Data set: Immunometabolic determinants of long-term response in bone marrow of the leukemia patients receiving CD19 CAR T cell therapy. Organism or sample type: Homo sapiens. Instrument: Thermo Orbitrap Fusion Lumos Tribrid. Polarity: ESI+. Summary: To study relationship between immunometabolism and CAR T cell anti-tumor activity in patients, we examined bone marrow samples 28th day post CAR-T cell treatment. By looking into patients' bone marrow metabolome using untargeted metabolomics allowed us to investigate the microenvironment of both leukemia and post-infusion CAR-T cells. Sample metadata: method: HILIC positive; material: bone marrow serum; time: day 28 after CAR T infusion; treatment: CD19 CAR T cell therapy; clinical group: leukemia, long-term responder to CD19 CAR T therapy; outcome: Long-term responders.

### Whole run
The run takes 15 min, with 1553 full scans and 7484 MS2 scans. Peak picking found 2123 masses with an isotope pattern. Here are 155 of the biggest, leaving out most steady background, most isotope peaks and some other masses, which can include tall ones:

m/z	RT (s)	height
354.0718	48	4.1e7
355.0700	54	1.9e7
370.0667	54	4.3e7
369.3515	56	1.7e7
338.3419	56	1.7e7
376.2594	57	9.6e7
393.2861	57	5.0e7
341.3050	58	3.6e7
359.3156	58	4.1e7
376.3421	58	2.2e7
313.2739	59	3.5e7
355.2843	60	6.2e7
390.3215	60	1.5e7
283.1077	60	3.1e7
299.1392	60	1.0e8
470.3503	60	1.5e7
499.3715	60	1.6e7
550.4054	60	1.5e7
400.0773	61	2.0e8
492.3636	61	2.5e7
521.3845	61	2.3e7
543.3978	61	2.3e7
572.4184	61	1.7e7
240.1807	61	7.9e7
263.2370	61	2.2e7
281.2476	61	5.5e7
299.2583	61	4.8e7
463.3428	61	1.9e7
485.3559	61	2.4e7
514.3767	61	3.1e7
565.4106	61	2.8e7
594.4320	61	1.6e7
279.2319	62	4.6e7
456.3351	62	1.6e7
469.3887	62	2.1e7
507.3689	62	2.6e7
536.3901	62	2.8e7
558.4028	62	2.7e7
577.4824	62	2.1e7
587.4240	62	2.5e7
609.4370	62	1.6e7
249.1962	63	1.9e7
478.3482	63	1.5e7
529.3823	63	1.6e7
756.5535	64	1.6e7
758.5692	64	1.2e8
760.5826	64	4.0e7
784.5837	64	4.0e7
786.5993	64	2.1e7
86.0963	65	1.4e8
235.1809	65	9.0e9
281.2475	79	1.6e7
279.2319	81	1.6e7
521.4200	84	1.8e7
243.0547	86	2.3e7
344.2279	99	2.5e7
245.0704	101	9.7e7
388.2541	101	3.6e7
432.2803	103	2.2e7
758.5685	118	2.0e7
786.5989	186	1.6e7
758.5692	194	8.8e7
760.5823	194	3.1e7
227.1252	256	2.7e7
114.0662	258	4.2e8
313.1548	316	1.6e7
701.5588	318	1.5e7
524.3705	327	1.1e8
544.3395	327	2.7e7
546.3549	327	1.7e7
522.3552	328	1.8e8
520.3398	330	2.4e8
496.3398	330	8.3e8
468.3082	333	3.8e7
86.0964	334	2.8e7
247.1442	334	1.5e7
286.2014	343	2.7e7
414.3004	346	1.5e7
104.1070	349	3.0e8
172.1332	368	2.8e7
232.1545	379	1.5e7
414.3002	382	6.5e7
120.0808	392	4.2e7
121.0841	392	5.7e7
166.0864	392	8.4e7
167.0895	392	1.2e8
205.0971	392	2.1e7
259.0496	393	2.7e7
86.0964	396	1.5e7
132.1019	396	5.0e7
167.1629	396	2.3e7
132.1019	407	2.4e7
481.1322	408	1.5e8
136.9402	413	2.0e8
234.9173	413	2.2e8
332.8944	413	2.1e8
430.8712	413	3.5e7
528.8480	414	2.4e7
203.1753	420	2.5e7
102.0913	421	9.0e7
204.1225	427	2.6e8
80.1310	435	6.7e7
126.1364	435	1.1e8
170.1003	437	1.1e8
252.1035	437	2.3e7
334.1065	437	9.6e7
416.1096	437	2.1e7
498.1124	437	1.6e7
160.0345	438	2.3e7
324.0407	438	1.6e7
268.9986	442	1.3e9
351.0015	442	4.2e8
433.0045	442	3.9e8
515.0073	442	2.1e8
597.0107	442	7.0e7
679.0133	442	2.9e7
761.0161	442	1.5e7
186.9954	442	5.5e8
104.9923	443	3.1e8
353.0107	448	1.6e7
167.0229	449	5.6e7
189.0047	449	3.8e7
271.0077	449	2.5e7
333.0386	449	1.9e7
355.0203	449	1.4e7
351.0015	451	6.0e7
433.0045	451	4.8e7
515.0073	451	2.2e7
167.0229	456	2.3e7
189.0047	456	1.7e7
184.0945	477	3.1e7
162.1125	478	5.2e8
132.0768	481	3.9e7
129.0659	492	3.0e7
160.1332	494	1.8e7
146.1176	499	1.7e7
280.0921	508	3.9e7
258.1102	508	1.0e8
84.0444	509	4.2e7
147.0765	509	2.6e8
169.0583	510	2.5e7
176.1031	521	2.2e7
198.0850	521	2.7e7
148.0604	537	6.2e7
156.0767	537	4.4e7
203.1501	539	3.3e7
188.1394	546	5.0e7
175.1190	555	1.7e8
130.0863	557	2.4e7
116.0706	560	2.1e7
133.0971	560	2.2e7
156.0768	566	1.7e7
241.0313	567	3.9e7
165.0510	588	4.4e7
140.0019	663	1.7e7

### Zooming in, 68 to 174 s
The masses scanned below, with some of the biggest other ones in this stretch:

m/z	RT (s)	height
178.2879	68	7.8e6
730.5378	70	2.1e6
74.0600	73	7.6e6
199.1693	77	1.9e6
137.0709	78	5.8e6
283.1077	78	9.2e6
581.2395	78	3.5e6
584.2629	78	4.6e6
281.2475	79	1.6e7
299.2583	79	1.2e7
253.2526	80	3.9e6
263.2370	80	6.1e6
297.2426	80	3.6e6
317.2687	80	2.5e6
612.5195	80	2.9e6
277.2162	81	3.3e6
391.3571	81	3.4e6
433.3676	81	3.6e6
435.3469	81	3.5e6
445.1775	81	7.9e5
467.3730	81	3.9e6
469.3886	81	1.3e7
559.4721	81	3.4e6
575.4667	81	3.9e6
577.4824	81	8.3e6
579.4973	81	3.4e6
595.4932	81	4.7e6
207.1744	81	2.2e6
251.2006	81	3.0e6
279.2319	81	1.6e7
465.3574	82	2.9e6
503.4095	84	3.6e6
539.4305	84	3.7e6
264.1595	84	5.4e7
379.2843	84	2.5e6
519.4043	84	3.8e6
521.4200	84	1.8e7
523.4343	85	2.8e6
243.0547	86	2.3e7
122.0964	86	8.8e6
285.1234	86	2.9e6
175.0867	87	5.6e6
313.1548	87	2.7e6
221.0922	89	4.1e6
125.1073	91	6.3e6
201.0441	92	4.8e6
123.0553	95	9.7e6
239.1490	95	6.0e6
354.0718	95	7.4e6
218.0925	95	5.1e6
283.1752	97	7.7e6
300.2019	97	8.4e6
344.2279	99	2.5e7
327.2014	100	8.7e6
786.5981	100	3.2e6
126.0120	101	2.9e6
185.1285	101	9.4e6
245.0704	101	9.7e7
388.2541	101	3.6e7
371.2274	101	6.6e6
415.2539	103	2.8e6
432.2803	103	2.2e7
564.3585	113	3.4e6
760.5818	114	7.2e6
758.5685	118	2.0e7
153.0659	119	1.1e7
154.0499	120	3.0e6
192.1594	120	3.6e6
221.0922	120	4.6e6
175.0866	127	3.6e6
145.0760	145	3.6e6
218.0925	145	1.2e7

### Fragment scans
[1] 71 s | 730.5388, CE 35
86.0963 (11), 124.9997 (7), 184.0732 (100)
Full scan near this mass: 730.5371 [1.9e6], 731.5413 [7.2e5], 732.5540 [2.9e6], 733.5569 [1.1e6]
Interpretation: Fragments are those of a phosphatidylcholine. Mass fits PC 32:2, C40H76NO8P, as [M+H]+.
Peak formulas, by exact mass:
- 184.0732 = C5H15NO4P+
- 124.9997 = C2H6O4P+
- 86.0963 = C5H12N+

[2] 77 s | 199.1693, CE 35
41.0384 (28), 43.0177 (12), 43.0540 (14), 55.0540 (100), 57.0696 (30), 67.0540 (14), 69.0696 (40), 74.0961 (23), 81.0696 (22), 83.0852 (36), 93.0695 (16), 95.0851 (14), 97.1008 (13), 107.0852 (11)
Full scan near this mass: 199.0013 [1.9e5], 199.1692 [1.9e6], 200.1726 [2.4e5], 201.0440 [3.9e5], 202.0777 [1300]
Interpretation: Composition C12H23O2+; not identified further. Confidence 1.00.
Peak formulas, by exact mass:
- 107.0852 = C8H11+
- 97.1008 = C7H13+ loss of C5H10O2
- 95.0851 = C7H11+ loss of C5H12O2
- 93.0695 = C7H9+
- 83.0852 = C6H11+ loss of C6H12O2
- 81.0696 = C6H9+ loss of C6H14O2
- 69.0696 = C5H9+ loss of C7H14O2
- 67.0540 = C5H7+ loss of C7H16O2
- 57.0696 = C4H9+ loss of C8H14O2
- 55.0540 = C4H7+ loss of C8H16O2
- 43.0540 = C3H7+ loss of C9H16O2
- 43.0177 = C2H3O+ loss of C10H20O
- 41.0384 = C3H5+ loss of C9H18O2

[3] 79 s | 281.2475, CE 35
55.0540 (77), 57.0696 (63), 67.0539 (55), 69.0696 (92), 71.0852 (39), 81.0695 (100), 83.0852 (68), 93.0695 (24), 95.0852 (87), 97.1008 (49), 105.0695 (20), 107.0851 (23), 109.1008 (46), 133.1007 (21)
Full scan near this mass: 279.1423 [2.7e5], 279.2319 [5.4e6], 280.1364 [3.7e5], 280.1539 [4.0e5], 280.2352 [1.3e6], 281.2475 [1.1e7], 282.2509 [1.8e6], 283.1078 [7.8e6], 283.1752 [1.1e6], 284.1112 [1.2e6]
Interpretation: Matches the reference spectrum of FA 18:2: C18H32O2, ion [M+H]+.
Peak formulas, by exact mass:
- 133.1007 = C10H13+
- 109.1008 = C8H13+ loss of C10H20O2
- 107.0851 = C8H11+ loss of C10H22O2
- 105.0695 = C8H9+
- 97.1008 = C7H13+ loss of C11H20O2
- 95.0852 = C7H11+ loss of C11H22O2
- 93.0695 = C7H9+ loss of C11H24O2
- 83.0852 = C6H11+ loss of C12H22O2
- 81.0695 = C6H9+
- 71.0852 = C5H11+
- 69.0696 = C5H9+
- 67.0539 = C5H7+
- 57.0696 = C4H9+
- 55.0540 = C4H7+

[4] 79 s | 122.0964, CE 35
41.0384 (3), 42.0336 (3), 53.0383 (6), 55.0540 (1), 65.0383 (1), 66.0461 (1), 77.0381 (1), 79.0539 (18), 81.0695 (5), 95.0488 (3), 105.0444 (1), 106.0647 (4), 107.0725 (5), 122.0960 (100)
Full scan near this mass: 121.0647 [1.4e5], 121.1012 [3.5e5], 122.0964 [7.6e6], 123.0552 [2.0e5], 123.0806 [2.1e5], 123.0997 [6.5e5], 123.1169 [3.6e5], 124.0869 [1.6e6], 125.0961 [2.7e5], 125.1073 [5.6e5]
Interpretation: Composition C8H12N+; not identified further. Confidence 1.00.
Peak formulas, by exact mass:
- 122.0960 = precursor
- 107.0725 = C7H9N+•
- 106.0647 = C7H8N+ loss of CH4
- 81.0695 = C6H9+ loss of C2H3N
- 79.0539 = C6H7+ loss of C2H5N
- 77.0381 = C6H5+ loss of C2H7N
- 65.0383 = C5H5+ loss of C3H7N
- 55.0540 = C4H7+ loss of C4H5N
- 53.0383 = C4H5+ loss of C4H7N
- 42.0336 = C2H4N+ loss of C6H8
- 41.0384 = C3H5+ loss of C5H7N

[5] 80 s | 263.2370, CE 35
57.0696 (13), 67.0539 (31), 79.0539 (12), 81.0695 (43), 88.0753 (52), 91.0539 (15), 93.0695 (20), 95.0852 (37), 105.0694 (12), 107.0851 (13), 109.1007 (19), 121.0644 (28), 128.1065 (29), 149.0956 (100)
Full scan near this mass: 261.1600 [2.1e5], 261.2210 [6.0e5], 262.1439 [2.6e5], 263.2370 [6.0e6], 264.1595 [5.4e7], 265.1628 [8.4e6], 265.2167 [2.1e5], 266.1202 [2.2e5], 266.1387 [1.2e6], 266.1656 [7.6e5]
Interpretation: Appears at about the same time as scan 3, and together they fit one molecule, C18H32O2, as [M+H]+ there and [M+H-H2O]+ here. So this ion is probably C18H31O+.
Peak formulas, by exact mass:
- 149.0956 = C10H13O+ loss of C8H18
- 121.0644 = C8H9O+ loss of C10H22
- 109.1007 = C8H13+ loss of C10H18O
- 107.0851 = C8H11+ loss of C10H20O
- 105.0694 = C8H9+ loss of C10H22O
- 95.0852 = C7H11+ loss of C11H20O
- 93.0695 = C7H9+ loss of C11H22O
- 91.0539 = C7H7+ loss of C11H24O
- 81.0695 = C6H9+ loss of C12H22O
- 79.0539 = C6H7+ loss of C12H24O
- 67.0539 = C5H7+ loss of C13H24O
- 57.0696 = C4H9+

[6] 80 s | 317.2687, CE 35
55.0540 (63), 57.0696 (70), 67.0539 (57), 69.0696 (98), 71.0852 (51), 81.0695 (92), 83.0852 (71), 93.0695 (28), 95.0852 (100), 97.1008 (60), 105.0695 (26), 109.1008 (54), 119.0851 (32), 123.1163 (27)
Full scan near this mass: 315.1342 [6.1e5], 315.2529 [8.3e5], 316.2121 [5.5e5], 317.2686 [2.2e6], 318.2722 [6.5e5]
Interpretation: Likely 9,10-Dihydroxystearic acid, CCCCCCCCC(O)C(O)CCCCCCCC(=O)O or a close isomer (C18H36O4, [M+H]+). Confidence 0.83.
Peak formulas, by exact mass:
- 123.1163 = C9H15+
- 119.0851 = C9H11+
- 109.1008 = C8H13+
- 105.0695 = C8H9+
- 97.1008 = C7H13+
- 95.0852 = C7H11+
- 93.0695 = C7H9+
- 83.0852 = C6H11+
- 81.0695 = C6H9+
- 71.0852 = C5H11+
- 69.0696 = C5H9+
- 67.0539 = C5H7+
- 57.0696 = C4H9+
- 55.0540 = C4H7+

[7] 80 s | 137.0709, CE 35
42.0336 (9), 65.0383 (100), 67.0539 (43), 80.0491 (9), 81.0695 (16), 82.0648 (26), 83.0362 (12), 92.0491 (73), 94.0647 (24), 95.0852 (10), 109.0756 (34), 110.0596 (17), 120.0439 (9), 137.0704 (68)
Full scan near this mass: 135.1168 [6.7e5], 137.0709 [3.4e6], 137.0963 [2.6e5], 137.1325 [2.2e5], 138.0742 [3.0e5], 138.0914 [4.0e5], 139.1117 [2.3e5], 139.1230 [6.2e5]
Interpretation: Composition C7H9N2O+; not identified further. Confidence 1.00.
Peak formulas, by exact mass:
- 137.0704 = precursor
- 120.0439 = C7H6NO+ loss of NH3
- 110.0596 = C6H8NO+ loss of HCN
- 109.0756 = C6H9N2+ loss of CO
- 94.0647 = C6H8N+ loss of HNCO
- 92.0491 = C6H6N+ loss of CH3NO
- 82.0648 = C5H8N+ loss of C2HNO
- 81.0695 = C6H9+ loss of CN2O
- 80.0491 = C5H6N+ loss of C2H3NO
- 67.0539 = C5H7+ loss of C2H2N2O
- 65.0383 = C5H5+ loss of C2H4N2O
- 42.0336 = C2H4N+ loss of C5H5NO

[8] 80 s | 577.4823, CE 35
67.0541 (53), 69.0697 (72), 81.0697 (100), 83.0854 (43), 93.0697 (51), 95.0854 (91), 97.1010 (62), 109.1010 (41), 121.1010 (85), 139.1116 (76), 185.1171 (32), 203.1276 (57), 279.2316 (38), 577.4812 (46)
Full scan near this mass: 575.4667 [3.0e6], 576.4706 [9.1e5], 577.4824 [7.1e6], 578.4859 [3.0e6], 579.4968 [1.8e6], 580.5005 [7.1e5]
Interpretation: Composition C36H65O5+; not identified further. Confidence 0.94. Class: Fatty Acyls.
Peak formulas, by exact mass:
- 577.4812 = precursor
- 279.2316 = C18H31O2+
- 203.1276 = C10H19O4+
- 185.1171 = C10H17O3+
- 139.1116 = C9H15O+
- 121.1010 = C9H13+
- 109.1010 = C8H13+
- 97.1010 = C7H13+
- 95.0854 = C7H11+
- 93.0697 = C7H9+
- 83.0854 = C6H11+
- 81.0697 = C6H9+
- 69.0697 = C5H9+
- 67.0541 = C5H7+

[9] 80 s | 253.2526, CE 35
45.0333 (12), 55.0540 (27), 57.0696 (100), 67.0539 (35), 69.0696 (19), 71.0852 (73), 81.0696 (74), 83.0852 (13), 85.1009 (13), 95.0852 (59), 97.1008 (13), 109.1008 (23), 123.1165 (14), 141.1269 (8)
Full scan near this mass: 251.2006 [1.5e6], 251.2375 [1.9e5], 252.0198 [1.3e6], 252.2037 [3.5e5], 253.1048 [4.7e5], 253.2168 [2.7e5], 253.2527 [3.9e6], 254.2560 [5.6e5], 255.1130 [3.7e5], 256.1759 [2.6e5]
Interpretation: Composition C17H33O+; not identified further. Confidence 1.00. Class: Fatty Acyls.
Peak formulas, by exact mass:
- 141.1269 = C9H17O+ loss of C8H16
- 123.1165 = C9H15+ loss of C8H18O
- 109.1008 = C8H13+ loss of C9H20O
- 97.1008 = C7H13+ loss of C10H20O
- 95.0852 = C7H11+ loss of C10H22O
- 85.1009 = C6H13+ loss of C11H20O
- 83.0852 = C6H11+ loss of C11H22O
- 81.0696 = C6H9+ loss of C11H24O
- 71.0852 = C5H11+ loss of C12H22O
- 69.0696 = C5H9+ loss of C12H24O
- 67.0539 = C5H7+ loss of C12H26O
- 57.0696 = C4H9+ loss of C13H24O
- 55.0540 = C4H7+ loss of C13H26O
- 45.0333 = C2H5O+

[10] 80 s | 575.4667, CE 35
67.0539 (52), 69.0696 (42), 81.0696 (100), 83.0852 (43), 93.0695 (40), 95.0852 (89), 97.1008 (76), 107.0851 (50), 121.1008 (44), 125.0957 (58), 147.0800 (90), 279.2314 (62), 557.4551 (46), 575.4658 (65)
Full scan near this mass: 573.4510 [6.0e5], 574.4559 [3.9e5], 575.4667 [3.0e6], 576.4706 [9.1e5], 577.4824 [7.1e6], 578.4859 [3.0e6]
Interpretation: Ion formula probably C36H63O5+. Confidence 0.73.
Peak formulas, by exact mass:
- 575.4658 = precursor
- 557.4551 = C36H61O4+ loss of H2O
- 279.2314 = C18H31O2+
- 147.0800 = C10H11O+
- 125.0957 = C8H13O+
- 121.1008 = C9H13+
- 107.0851 = C8H11+
- 97.1008 = C7H13+
- 95.0852 = C7H11+
- 93.0695 = C7H9+
- 83.0852 = C6H11+
- 81.0696 = C6H9+
- 69.0696 = C5H9+
- 67.0539 = C5H7+

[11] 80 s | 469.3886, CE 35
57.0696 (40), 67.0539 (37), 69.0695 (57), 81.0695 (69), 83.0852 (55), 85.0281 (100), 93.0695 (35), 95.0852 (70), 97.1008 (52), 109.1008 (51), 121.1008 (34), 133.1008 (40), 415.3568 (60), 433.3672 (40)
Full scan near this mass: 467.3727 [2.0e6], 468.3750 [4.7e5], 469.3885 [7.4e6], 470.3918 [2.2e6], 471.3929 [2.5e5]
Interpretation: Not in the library, but it fragments like MG 24:1 offset by +27.9949 = +CO. 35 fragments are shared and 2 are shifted. That gives C28H52O5 ([M+H]+). The formula is firmer than the structure.
Peak formulas, by exact mass:
- 133.1008 = C10H13+
- 121.1008 = C9H13+
- 109.1008 = C8H13+
- 97.1008 = C7H13+
- 95.0852 = C7H11+
- 93.0695 = C7H9+
- 85.0281 = C4H5O2+
- 83.0852 = C6H11+
- 81.0695 = C6H9+
- 69.0695 = C5H9+
- 67.0539 = C5H7+
- 57.0696 = C4H9+

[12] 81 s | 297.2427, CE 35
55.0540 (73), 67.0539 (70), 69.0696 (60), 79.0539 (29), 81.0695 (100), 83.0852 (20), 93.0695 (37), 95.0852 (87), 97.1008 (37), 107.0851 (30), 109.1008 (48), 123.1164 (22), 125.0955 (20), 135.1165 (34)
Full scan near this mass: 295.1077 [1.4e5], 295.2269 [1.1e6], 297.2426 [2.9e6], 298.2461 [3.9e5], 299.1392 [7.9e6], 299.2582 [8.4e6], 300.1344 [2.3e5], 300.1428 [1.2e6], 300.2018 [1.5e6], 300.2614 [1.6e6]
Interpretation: Composition C18H33O3+; not identified further. Confidence 1.00.
Peak formulas, by exact mass:
- 135.1165 = C10H15+ loss of C8H18O3
- 125.0955 = C8H13O+ loss of C10H20O2
- 123.1164 = C9H15+ loss of C9H18O3
- 109.1008 = C8H13+ loss of C10H20O3
- 107.0851 = C8H11+ loss of C10H22O3
- 97.1008 = C7H13+
- 95.0852 = C7H11+
- 93.0695 = C7H9+
- 83.0852 = C6H11+
- 81.0695 = C6H9+
- 79.0539 = C6H7+
- 69.0696 = C5H9+
- 67.0539 = C5H7+
- 55.0540 = C4H7+

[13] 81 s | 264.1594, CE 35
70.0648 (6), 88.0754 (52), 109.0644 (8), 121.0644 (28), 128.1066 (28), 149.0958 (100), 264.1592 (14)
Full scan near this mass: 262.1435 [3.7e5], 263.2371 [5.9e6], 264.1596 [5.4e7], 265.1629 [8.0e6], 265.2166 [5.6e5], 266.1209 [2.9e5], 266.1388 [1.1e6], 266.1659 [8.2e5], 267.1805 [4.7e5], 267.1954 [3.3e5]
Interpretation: Composition C15H22NO3+; not identified further. Confidence 1.00. Class: Organooxygen compounds.
Peak formulas, by exact mass:
- 264.1592 = precursor
- 149.0958 = C10H13O+ loss of C5H9NO2
- 128.1066 = C7H14NO+ loss of C8H8O2
- 121.0644 = C8H9O+ loss of C7H13NO2
- 109.0644 = C7H9O+ loss of C8H13NO2
- 88.0754 = C4H10NO+ loss of C11H12O2
- 70.0648 = C4H8N+ loss of C11H14O3

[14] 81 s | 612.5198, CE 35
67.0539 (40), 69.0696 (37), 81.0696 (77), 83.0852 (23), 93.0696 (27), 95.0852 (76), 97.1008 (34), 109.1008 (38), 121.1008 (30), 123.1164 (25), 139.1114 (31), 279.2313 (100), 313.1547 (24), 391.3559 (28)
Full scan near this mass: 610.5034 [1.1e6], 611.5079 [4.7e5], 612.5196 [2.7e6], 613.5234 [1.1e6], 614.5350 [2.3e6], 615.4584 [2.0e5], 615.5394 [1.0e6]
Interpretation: Likely the lipid FA 36:3;O4 (C36H66O6, [M+NH4]+). Confidence 0.81.
Peak formulas, by exact mass:
- 391.3559 = C26H47O2+
- 279.2313 = C18H31O2+
- 139.1114 = C9H15O+
- 123.1164 = C9H15+
- 121.1008 = C9H13+
- 109.1008 = C8H13+
- 97.1008 = C7H13+
- 95.0852 = C7H11+
- 93.0696 = C7H9+
- 83.0852 = C6H11+
- 81.0696 = C6H9+
- 69.0696 = C5H9+
- 67.0539 = C5H7+

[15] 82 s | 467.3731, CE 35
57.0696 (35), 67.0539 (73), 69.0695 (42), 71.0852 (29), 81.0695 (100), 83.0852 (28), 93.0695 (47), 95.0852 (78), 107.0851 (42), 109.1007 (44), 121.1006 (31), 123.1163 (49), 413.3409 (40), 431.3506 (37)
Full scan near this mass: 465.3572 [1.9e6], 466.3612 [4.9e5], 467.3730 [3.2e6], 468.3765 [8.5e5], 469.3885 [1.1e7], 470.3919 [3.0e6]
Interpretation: Composition C28H51O5+; not identified further. Confidence 0.99.
Peak formulas, by exact mass:
- 431.3506 = C28H47O3+ loss of 2 H2O
- 413.3409 = C28H45O2+ loss of 3 H2O
- 123.1163 = C9H15+
- 121.1006 = C9H13+
- 109.1007 = C8H13+
- 107.0851 = C8H11+
- 95.0852 = C7H11+
- 93.0695 = C7H9+
- 83.0852 = C6H11+
- 81.0695 = C6H9+
- 71.0852 = C5H11+
- 69.0695 = C5H9+
- 67.0539 = C5H7+
- 57.0696 = C4H9+

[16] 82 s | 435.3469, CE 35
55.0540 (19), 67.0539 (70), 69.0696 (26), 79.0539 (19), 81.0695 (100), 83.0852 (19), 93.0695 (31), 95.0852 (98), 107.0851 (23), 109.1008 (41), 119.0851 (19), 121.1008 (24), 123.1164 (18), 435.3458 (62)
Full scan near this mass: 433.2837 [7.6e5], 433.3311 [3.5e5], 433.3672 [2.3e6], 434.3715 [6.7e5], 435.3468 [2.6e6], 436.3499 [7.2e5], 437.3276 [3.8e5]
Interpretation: Composition C27H47O4+; not identified further. Confidence 0.97.
Peak formulas, by exact mass:
- 435.3458 = precursor
- 123.1164 = C9H15+
- 121.1008 = C9H13+
- 119.0851 = C9H11+
- 109.1008 = C8H13+
- 107.0851 = C8H11+
- 95.0852 = C7H11+
- 93.0695 = C7H9+
- 83.0852 = C6H11+
- 81.0695 = C6H9+
- 79.0539 = C6H7+
- 69.0696 = C5H9+
- 67.0539 = C5H7+
- 55.0540 = C4H7+

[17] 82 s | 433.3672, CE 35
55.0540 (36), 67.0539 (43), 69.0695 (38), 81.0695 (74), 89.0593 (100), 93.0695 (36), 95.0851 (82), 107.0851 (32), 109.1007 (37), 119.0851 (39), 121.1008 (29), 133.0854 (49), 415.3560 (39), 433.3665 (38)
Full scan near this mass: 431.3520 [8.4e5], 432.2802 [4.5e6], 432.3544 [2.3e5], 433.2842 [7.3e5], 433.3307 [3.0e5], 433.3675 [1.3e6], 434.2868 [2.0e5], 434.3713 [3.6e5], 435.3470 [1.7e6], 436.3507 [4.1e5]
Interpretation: Elutes with scan 11, and together they fit one molecule, C28H52O5, as [M+H]+ there and [M+H-2H2O]+ here. So this ion is probably C28H49O3+.
Peak formulas, by exact mass:
- 433.3665 = precursor
- 415.3560 = C28H47O2+ loss of H2O
- 121.1008 = C9H13+
- 119.0851 = C9H11+
- 109.1007 = C8H13+
- 107.0851 = C8H11+
- 95.0851 = C7H11+
- 93.0695 = C7H9+
- 81.0695 = C6H9+
- 69.0695 = C5H9+
- 67.0539 = C5H7+
- 55.0540 = C4H7+
Possible structures for C28H48O3 [M+H]+ (probability):
- 2-[(E)-4-oxotricos-2-enyl]-2,3-dihydropyran-6-one, CCCCCCCCCCCCCCCCCCCC(=O)C=CCC1CC=CC(=O)O1 5%
- other 95%

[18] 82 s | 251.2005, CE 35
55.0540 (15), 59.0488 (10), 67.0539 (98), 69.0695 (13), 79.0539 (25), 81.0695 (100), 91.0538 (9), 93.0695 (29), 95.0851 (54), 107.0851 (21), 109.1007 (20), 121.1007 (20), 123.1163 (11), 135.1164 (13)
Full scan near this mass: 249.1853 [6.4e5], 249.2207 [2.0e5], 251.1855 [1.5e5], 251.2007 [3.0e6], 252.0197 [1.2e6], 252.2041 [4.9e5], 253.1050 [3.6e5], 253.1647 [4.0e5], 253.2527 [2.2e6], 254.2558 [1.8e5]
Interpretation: Composition C16H27O2+; not identified further. Confidence 1.00. Class: Fatty Acyls.
Peak formulas, by exact mass:
- 135.1164 = C10H15+ loss of C6H12O2
- 123.1163 = C9H15+ loss of C7H12O2
- 121.1007 = C9H13+ loss of C7H14O2
- 109.1007 = C8H13+ loss of C8H14O2
- 107.0851 = C8H11+ loss of C8H16O2
- 95.0851 = C7H11+ loss of C9H16O2
- 93.0695 = C7H9+ loss of C9H18O2
- 91.0538 = C7H7+ loss of C9H20O2
- 81.0695 = C6H9+ loss of C10H18O2
- 79.0539 = C6H7+ loss of C10H20O2
- 69.0695 = C5H9+ loss of C11H18O2
- 67.0539 = C5H7+ loss of C11H20O2
- 59.0488 = C3H7O+ loss of C13H20O
- 55.0540 = C4H7+ loss of C12H20O2

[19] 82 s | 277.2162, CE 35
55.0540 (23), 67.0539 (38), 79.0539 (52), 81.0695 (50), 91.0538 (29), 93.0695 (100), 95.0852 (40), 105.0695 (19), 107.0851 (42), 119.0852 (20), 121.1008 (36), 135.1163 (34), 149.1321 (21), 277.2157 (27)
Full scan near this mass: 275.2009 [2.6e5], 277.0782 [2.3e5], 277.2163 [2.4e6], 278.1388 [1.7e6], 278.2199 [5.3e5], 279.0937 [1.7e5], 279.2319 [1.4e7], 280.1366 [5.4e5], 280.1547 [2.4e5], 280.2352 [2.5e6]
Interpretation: Composition C18H29O2+; not identified further. Confidence 1.00.
Peak formulas, by exact mass:
- 277.2157 = precursor
- 149.1321 = C11H17+ loss of C7H12O2
- 135.1163 = C10H15+ loss of C8H14O2
- 121.1008 = C9H13+ loss of C9H16O2
- 119.0852 = C9H11+ loss of C9H18O2
- 107.0851 = C8H11+ loss of C10H18O2
- 105.0695 = C8H9+ loss of C10H20O2
- 95.0852 = C7H11+ loss of C11H18O2
- 93.0695 = C7H9+ loss of C11H20O2
- 91.0538 = C7H7+ loss of C11H22O2
- 81.0695 = C6H9+ loss of C12H20O2
- 79.0539 = C6H7+ loss of C12H22O2
- 67.0539 = C5H7+
- 55.0540 = C4H7+

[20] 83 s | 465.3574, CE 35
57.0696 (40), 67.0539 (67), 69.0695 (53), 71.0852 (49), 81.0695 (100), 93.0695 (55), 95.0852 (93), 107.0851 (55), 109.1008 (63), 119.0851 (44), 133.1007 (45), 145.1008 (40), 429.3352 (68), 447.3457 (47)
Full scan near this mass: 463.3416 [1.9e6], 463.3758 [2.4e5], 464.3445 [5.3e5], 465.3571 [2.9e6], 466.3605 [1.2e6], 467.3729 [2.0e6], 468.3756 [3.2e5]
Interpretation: Ion formula probably C28H49O5+. Confidence 0.82.
Peak formulas, by exact mass:
- 447.3457 = C28H47O4+ loss of H2O
- 429.3352 = C28H45O3+ loss of 2 H2O
- 145.1008 = C11H13+
- 133.1007 = C10H13+
- 119.0851 = C9H11+
- 109.1008 = C8H13+
- 107.0851 = C8H11+
- 95.0852 = C7H11+
- 93.0695 = C7H9+
- 81.0695 = C6H9+
- 71.0852 = C5H11+
- 69.0695 = C5H9+
- 67.0539 = C5H7+
- 57.0696 = C4H9+

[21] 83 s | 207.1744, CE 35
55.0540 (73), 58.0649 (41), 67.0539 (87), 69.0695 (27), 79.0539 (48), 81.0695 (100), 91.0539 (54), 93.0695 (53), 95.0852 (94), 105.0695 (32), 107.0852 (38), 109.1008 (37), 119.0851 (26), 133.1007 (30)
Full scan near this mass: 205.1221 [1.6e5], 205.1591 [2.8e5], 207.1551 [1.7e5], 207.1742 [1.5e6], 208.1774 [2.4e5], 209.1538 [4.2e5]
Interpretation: Composition C14H23O+; not identified further. Confidence 1.00.
Peak formulas, by exact mass:
- 133.1007 = C10H13+ loss of C4H10O
- 119.0851 = C9H11+ loss of C5H12O
- 109.1008 = C8H13+ loss of C6H10O
- 107.0852 = C8H11+ loss of C6H12O
- 105.0695 = C8H9+ loss of C6H14O
- 95.0852 = C7H11+ loss of C7H12O
- 93.0695 = C7H9+ loss of C7H14O
- 91.0539 = C7H7+ loss of C7H16O
- 81.0695 = C6H9+ loss of C8H14O
- 79.0539 = C6H7+ loss of C8H16O
- 69.0695 = C5H9+ loss of C9H14O
- 67.0539 = C5H7+ loss of C9H16O
- 55.0540 = C4H7+ loss of C10H16O

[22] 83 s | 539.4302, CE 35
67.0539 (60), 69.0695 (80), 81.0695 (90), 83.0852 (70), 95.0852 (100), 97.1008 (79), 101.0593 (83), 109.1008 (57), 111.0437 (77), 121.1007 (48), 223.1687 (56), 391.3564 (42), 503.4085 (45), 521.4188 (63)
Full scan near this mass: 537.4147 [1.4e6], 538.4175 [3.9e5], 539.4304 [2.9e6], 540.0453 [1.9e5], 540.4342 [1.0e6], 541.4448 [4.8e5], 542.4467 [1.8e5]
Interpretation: Formula C32H58O6 ([M+H]+), rings plus double bonds: 4. No structure assigned.
Peak formulas, by exact mass:
- 521.4188 = C32H57O5+ loss of H2O
- 503.4085 = C32H55O4+ loss of 2 H2O
- 391.3564 = C26H47O2+ loss of C6H12O4
- 223.1687 = C14H23O2+
- 121.1007 = C9H13+
- 111.0437 = C6H7O2+
- 109.1008 = C8H13+
- 101.0593 = C5H9O2+
- 97.1008 = C7H13+
- 95.0852 = C7H11+
- 83.0852 = C6H11+
- 81.0695 = C6H9+
- 69.0695 = C5H9+
- 67.0539 = C5H7+

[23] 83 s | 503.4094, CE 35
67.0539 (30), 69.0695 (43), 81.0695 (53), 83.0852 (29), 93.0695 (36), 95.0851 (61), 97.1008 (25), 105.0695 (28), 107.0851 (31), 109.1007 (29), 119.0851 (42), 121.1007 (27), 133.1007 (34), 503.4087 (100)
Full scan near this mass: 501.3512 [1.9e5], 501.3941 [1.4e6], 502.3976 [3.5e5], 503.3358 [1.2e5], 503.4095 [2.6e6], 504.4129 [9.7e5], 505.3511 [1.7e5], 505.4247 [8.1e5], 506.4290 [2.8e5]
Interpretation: Elutes with scan 22, and together they fit one molecule, C32H58O6, as [M+H]+ there and [M+H-2H2O]+ here. That would make the ion C32H55O4+.
Peak formulas, by exact mass:
- 503.4087 = precursor
- 133.1007 = C10H13+
- 121.1007 = C9H13+
- 119.0851 = C9H11+
- 109.1007 = C8H13+
- 107.0851 = C8H11+
- 105.0695 = C8H9+
- 95.0851 = C7H11+
- 93.0695 = C7H9+
- 83.0852 = C6H11+
- 81.0695 = C6H9+
- 69.0695 = C5H9+
- 67.0539 = C5H7+

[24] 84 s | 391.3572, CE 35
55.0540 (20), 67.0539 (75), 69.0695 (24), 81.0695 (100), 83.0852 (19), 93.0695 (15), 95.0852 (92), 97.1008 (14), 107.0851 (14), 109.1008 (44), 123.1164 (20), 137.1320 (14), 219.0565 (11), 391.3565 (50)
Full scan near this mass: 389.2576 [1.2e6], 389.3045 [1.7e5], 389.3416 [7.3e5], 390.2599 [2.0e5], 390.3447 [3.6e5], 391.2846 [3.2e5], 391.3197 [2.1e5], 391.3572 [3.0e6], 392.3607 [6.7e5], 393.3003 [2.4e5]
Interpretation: Appears at about the same time as scan 14, whose fragments include this mass, so it may be a piece broken off in the ion source. From this scan alone: Composition C26H47O2+; not identified further. Confidence 0.98. Class: Fatty Acyls.
Peak formulas, by exact mass:
- 391.3565 = precursor
- 137.1320 = C10H17+
- 123.1164 = C9H15+
- 109.1008 = C8H13+
- 107.0851 = C8H11+
- 97.1008 = C7H13+
- 95.0852 = C7H11+
- 93.0695 = C7H9+
- 83.0852 = C6H11+
- 81.0695 = C6H9+
- 69.0695 = C5H9+
- 67.0539 = C5H7+
- 55.0540 = C4H7+

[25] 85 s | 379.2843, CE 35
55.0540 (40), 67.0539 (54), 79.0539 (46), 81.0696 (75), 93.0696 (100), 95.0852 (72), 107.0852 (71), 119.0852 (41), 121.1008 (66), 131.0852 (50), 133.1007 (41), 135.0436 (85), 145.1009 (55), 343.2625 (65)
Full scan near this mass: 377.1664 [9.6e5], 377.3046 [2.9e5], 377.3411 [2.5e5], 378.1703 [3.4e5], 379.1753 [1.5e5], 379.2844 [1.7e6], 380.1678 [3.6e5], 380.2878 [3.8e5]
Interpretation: Composition C23H39O4+; not identified further. Confidence 1.00.
Peak formulas, by exact mass:
- 343.2625 = C23H35O2+ loss of 2 H2O
- 145.1009 = C11H13+
- 135.0436 = C8H7O2+
- 133.1007 = C10H13+
- 131.0852 = C10H11+
- 121.1008 = C9H13+
- 119.0852 = C9H11+
- 107.0852 = C8H11+
- 95.0852 = C7H11+
- 93.0696 = C7H9+
- 81.0696 = C6H9+
- 79.0539 = C6H7+
- 67.0539 = C5H7+
- 55.0540 = C4H7+

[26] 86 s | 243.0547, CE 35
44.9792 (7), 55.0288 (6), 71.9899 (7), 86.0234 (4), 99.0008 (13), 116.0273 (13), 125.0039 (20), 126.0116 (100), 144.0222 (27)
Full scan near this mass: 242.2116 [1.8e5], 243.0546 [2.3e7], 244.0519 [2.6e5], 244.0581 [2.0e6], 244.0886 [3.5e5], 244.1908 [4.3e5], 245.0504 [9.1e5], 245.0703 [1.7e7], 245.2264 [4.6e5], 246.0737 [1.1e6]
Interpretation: Tentatively CON=C(C(=O)NCC=O)c1csc(N)n1 (C8H10N4O3S, [M+H]+). Confidence 0.53. Class: Azoles.
Peak formulas, by exact mass:
- 144.0222 = C4H6N3OS+ loss of C4H5NO2
- 126.0116 = C4H4N3S+ loss of C4H7NO3
- 125.0039 = C4H3N3S+•
- 116.0273 = C3H6N3S+ loss of C5H5NO3
- 99.0008 = C3H3N2S+ loss of C5H8N2O3
- 86.0234 = C3H4NO2+ loss of C5H7N3OS
- 71.9899 = C2H2NS+ loss of C6H9N3O3
- 55.0288 = C2H3N2+ loss of C6H8N2O3S
- 44.9792 = CHS+ loss of C7H10N4O3
Possible structures for C8H10N4O3S [M+H]+ (probability):
- CON=C(C(=O)NCC=O)c1csc(N)n1 53%
- other 47%

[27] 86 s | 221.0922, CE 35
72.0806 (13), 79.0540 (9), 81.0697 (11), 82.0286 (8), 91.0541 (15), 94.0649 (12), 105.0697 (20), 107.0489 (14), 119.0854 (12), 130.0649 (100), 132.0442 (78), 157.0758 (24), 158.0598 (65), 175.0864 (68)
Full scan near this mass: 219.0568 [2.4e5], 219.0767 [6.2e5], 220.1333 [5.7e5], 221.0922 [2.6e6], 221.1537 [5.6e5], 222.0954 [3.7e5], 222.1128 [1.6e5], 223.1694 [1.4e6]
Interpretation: Ion C11H13N2O3+, likely [M+H]+ of C11H12N2O3; structure open. Confidence 0.96.
Peak formulas, by exact mass:
- 175.0864 = C10H11N2O+ loss of CH2O2
- 158.0598 = C10H8NO+ loss of CH5NO2
- 157.0758 = C10H9N2+ loss of CH2O2 + H2O
- 132.0442 = C8H6NO+ loss of C3H7NO2
- 130.0649 = C9H8N+ loss of C2H5NO3
- 119.0854 = C9H11+ loss of C2H2N2O3
- 107.0489 = C7H7O+ loss of C4H6N2O2
- 105.0697 = C8H9+ loss of C3H4N2O3
- 94.0649 = C6H8N+ loss of C5H5NO3
- 91.0541 = C7H7+ loss of C4H6N2O3
- 82.0286 = C4H4NO+ loss of C7H9NO2
- 81.0697 = C6H9+ loss of C5H4N2O3
- 79.0540 = C6H7+ loss of C5H6N2O3
Possible structures for C11H12N2O3 [M+H]+ (probability):
- Oxindolylalanine, NC(CC1C(=O)Nc2ccccc21)C(=O)O 47%
- O=C(O)C1CC2c3ccccc3NOC2N1 7%
- O=C(O)C1CC2(O)c3ccccc3NC2N1 4%
- O=C(O)C1NC2Nc3ccccc3C2C1O 4%
- other 38%

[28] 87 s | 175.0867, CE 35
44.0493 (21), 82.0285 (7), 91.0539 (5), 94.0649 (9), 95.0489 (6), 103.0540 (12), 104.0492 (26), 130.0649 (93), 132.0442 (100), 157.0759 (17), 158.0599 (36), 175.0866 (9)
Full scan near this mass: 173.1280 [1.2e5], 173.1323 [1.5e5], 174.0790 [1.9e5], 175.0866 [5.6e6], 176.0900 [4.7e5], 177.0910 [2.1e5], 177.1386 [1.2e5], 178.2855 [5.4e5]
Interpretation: Elutes with scan 27, whose fragments include this mass, so it may be a piece formed before the scan. Without that clue: Composition C10H11N2O+; not identified further. Possibly formed in the source. Confidence 1.00.
Peak formulas, by exact mass:
- 175.0866 = precursor
- 158.0599 = C10H8NO+ loss of NH3
- 157.0759 = C10H9N2+ loss of H2O
- 132.0442 = C8H6NO+ loss of C2H5N
- 130.0649 = C9H8N+ loss of CH3NO
- 104.0492 = C7H6N+ loss of C3H5NO
- 103.0540 = C8H7+ loss of C2H4N2O
- 95.0489 = C6H7O+ loss of C4H4N2
- 94.0649 = C6H8N+ loss of C4H3NO
- 91.0539 = C7H7+ loss of C3H4N2O
- 82.0285 = C4H4NO+ loss of C6H7N
- 44.0493 = C2H6N+ loss of C8H5NO

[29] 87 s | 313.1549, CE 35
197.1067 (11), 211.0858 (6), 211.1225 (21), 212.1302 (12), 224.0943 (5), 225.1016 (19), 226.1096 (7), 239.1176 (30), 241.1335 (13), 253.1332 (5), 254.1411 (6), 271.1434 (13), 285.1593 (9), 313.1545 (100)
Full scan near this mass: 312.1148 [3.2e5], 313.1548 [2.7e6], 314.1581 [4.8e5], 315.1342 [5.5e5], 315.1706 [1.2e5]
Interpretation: Tentative formulas, best first: C18H21N2O3+, score 0.80. The first would be C18H20N2O3 as [M+H]+. Under C18H21N2O3+: fragments: 285.1593 C17H21N2O2+, 271.1434 C16H19N2O2+, 253.1332 C16H17N2O+, 241.1335 C15H17N2O+, 239.1176 C15H15N2O+, 225.1016 C14H13N2O+, 211.1225 C14H15N2+, 211.0858 C13H11N2O+, 197.1067 C13H13N2+. Losses from the precursor: CO to 285.1593, C2H2O to 271.1434, C2H4O2 to 253.1332.

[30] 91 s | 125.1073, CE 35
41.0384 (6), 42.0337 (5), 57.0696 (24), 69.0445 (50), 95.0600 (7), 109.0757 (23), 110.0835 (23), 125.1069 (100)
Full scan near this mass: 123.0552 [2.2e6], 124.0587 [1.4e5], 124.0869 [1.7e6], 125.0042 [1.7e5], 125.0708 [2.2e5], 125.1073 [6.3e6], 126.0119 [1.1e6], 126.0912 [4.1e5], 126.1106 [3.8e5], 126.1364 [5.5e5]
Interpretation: Composition C7H13N2+; not identified further. Possibly formed in the source. Confidence 1.00.
Peak formulas, by exact mass:
- 125.1069 = precursor
- 109.0757 = C6H9N2+ loss of CH4
- 95.0600 = C5H7N2+ loss of C2H6
- 69.0445 = C3H5N2+ loss of C4H8
- 57.0696 = C4H9+ loss of C3H4N2
- 42.0337 = C2H4N+ loss of C5H9N
- 41.0384 = C3H5+ loss of C4H8N2

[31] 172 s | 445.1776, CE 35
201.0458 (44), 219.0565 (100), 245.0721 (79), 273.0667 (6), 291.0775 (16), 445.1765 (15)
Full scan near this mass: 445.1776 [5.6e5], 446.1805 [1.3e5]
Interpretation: Tentative formulas, best first: C24H30O6P+, score 0.70. Under C24H30O6P+: peaks explained: 291.0775 C15H16O4P+, 273.0667 C15H14O3P+.

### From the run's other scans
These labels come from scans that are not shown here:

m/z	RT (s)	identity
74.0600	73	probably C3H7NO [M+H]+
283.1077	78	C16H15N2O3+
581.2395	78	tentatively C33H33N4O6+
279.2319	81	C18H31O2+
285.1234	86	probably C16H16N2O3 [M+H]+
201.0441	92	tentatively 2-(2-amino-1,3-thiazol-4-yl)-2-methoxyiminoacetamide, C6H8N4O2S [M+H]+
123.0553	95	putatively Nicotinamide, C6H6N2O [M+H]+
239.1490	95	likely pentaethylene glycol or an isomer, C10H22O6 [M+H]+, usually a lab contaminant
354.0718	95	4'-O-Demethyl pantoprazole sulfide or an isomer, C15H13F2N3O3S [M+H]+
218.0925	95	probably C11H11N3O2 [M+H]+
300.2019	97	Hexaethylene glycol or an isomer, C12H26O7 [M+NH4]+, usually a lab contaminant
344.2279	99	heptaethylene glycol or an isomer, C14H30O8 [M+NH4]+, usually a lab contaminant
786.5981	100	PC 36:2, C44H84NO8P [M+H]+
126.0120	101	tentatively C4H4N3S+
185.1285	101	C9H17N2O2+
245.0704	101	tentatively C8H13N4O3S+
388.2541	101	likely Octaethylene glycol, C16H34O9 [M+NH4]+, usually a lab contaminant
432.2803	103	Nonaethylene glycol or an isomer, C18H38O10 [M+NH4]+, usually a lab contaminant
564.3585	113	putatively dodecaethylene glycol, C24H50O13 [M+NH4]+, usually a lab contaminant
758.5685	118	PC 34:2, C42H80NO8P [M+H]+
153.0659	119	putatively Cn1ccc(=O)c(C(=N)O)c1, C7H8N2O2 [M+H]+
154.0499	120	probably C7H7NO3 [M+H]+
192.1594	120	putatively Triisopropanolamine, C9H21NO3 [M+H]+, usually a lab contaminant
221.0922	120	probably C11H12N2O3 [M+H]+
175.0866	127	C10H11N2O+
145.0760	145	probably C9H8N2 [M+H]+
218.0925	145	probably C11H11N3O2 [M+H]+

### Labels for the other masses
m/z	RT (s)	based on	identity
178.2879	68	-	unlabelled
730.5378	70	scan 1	PC 32:2, C40H76NO8P [M+H]+
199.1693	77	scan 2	C12H23O2+
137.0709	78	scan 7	C7H9N2O+
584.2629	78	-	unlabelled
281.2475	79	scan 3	putatively FA 18:2, C18H32O2 [M+H]+
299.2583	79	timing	probably [M+H-H2O]+ of the molecule that gives 317.2687 (likely 9,10-Dihydroxystearic acid or an isomer)
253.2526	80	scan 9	C17H33O+
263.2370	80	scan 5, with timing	probably [M+H-H2O]+ of the molecule that gives 281.2475 (putatively FA 18:2)
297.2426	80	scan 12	C18H33O3+
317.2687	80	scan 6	likely 9,10-Dihydroxystearic acid or an isomer, C18H36O4 [M+H]+
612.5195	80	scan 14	likely FA 36:3;O4, C36H66O6 [M+NH4]+
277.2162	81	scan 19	C18H29O2+
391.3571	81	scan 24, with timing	C26H47O2+, probably an in-source fragment of the molecule that gives 612.5195 (likely FA 36:3;O4)
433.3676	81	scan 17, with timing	probably [M+H-2H2O]+ of the molecule that gives 469.3886 (C28H52O5)
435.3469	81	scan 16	C27H47O4+
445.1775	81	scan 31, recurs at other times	unlabelled (perhaps background, or a peak's tail)
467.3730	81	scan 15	C28H51O5+
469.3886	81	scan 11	probably C28H52O5 [M+H]+
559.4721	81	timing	probably [M+H-2H2O]+ of the molecule that gives 612.5195 (likely FA 36:3;O4)
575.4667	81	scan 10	tentatively C36H63O5+
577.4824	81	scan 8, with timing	probably [M+H-H2O]+ of the molecule that gives 612.5195 (likely FA 36:3;O4)
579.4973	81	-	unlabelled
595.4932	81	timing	probably [M+H]+ of the molecule that gives 612.5195 (likely FA 36:3;O4)
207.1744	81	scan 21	C14H23O+
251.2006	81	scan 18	C16H27O2+
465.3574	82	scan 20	tentatively C28H49O5+
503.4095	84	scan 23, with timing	probably [M+H-2H2O]+ of the molecule that gives 539.4305 (C32H58O6)
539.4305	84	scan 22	probably C32H58O6 [M+H]+
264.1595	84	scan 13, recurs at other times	C15H22NO3+ (perhaps background, or a peak's tail)
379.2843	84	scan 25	C23H39O4+
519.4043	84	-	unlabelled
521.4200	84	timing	probably [M+H-H2O]+ of the molecule that gives 539.4305 (C32H58O6)
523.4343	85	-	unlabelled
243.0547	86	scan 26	tentatively CON=C(C(=O)NCC=O)c1csc(N)n1, C8H10N4O3S [M+H]+
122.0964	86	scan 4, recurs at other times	C8H12N+ (perhaps background, or a peak's tail)
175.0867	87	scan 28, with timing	C10H11N2O+, probably an in-source fragment of the molecule that gives 221.0922 (C11H12N2O3)
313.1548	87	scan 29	unlabelled
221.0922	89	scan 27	probably C11H12N2O3 [M+H]+
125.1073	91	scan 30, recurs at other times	C7H13N2+ (perhaps background, or a peak's tail)
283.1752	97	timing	probably [M+H]+ of the molecule that gives 300.2019 (Hexaethylene glycol or an isomer), usually a lab contaminant
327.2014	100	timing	probably [M+H]+ of the molecule that gives 344.2279 (heptaethylene glycol or an isomer), usually a lab contaminant
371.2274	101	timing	probably [M+H]+ of the molecule that gives 388.2541 (likely Octaethylene glycol), usually a lab contaminant
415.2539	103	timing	probably [M+H]+ of the molecule that gives 432.2803 (Nonaethylene glycol or an isomer), usually a lab contaminant
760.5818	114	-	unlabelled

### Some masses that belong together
- At 79 s, 2 masses probably come from one molecule, putatively FA 18:2 (C18H32O2): 281.2475 [M+H]+ and 263.2370 [M+H-H2O]+.
- At 80 s, 2 masses probably come from one molecule, likely 9,10-Dihydroxystearic acid or an isomer (C18H36O4): 317.2687 [M+H]+ and 299.2583 [M+H-H2O]+.
- At 80 s, 5 masses probably come from one molecule, likely FA 36:3;O4 (C36H66O6): 612.5195 [M+NH4]+, 595.4932 [M+H]+, 577.4824 [M+H-H2O]+, 559.4721 [M+H-2H2O]+ and 391.3571 fragment.
- At 81 s, 2 masses probably come from one molecule, C28H52O5: 469.3886 [M+H]+ and 433.3676 [M+H-2H2O]+.
- At 84 s, 3 masses probably come from one molecule, C32H58O6: 539.4305 [M+H]+, 521.4200 [M+H-H2O]+ and 503.4095 [M+H-2H2O]+.
- At 89 s, 2 masses probably come from one molecule, C11H12N2O3: 221.0922 [M+H]+ and 175.0867 fragment.
- At 97 s, 2 masses probably come from one molecule, Hexaethylene glycol or an isomer (C12H26O7), usually a lab contaminant: 300.2019 [M+NH4]+ and 283.1752 [M+H]+.
- At 99 s, 2 masses probably come from one molecule, heptaethylene glycol or an isomer (C14H30O8), usually a lab contaminant: 344.2279 [M+NH4]+ and 327.2014 [M+H]+.
- At 101 s, 2 masses probably come from one molecule, likely Octaethylene glycol (C16H34O9), usually a lab contaminant: 388.2541 [M+NH4]+ and 371.2274 [M+H]+.
- At 103 s, 2 masses probably come from one molecule, Nonaethylene glycol or an isomer (C18H38O10), usually a lab contaminant: 432.2803 [M+NH4]+ and 415.2539 [M+H]+.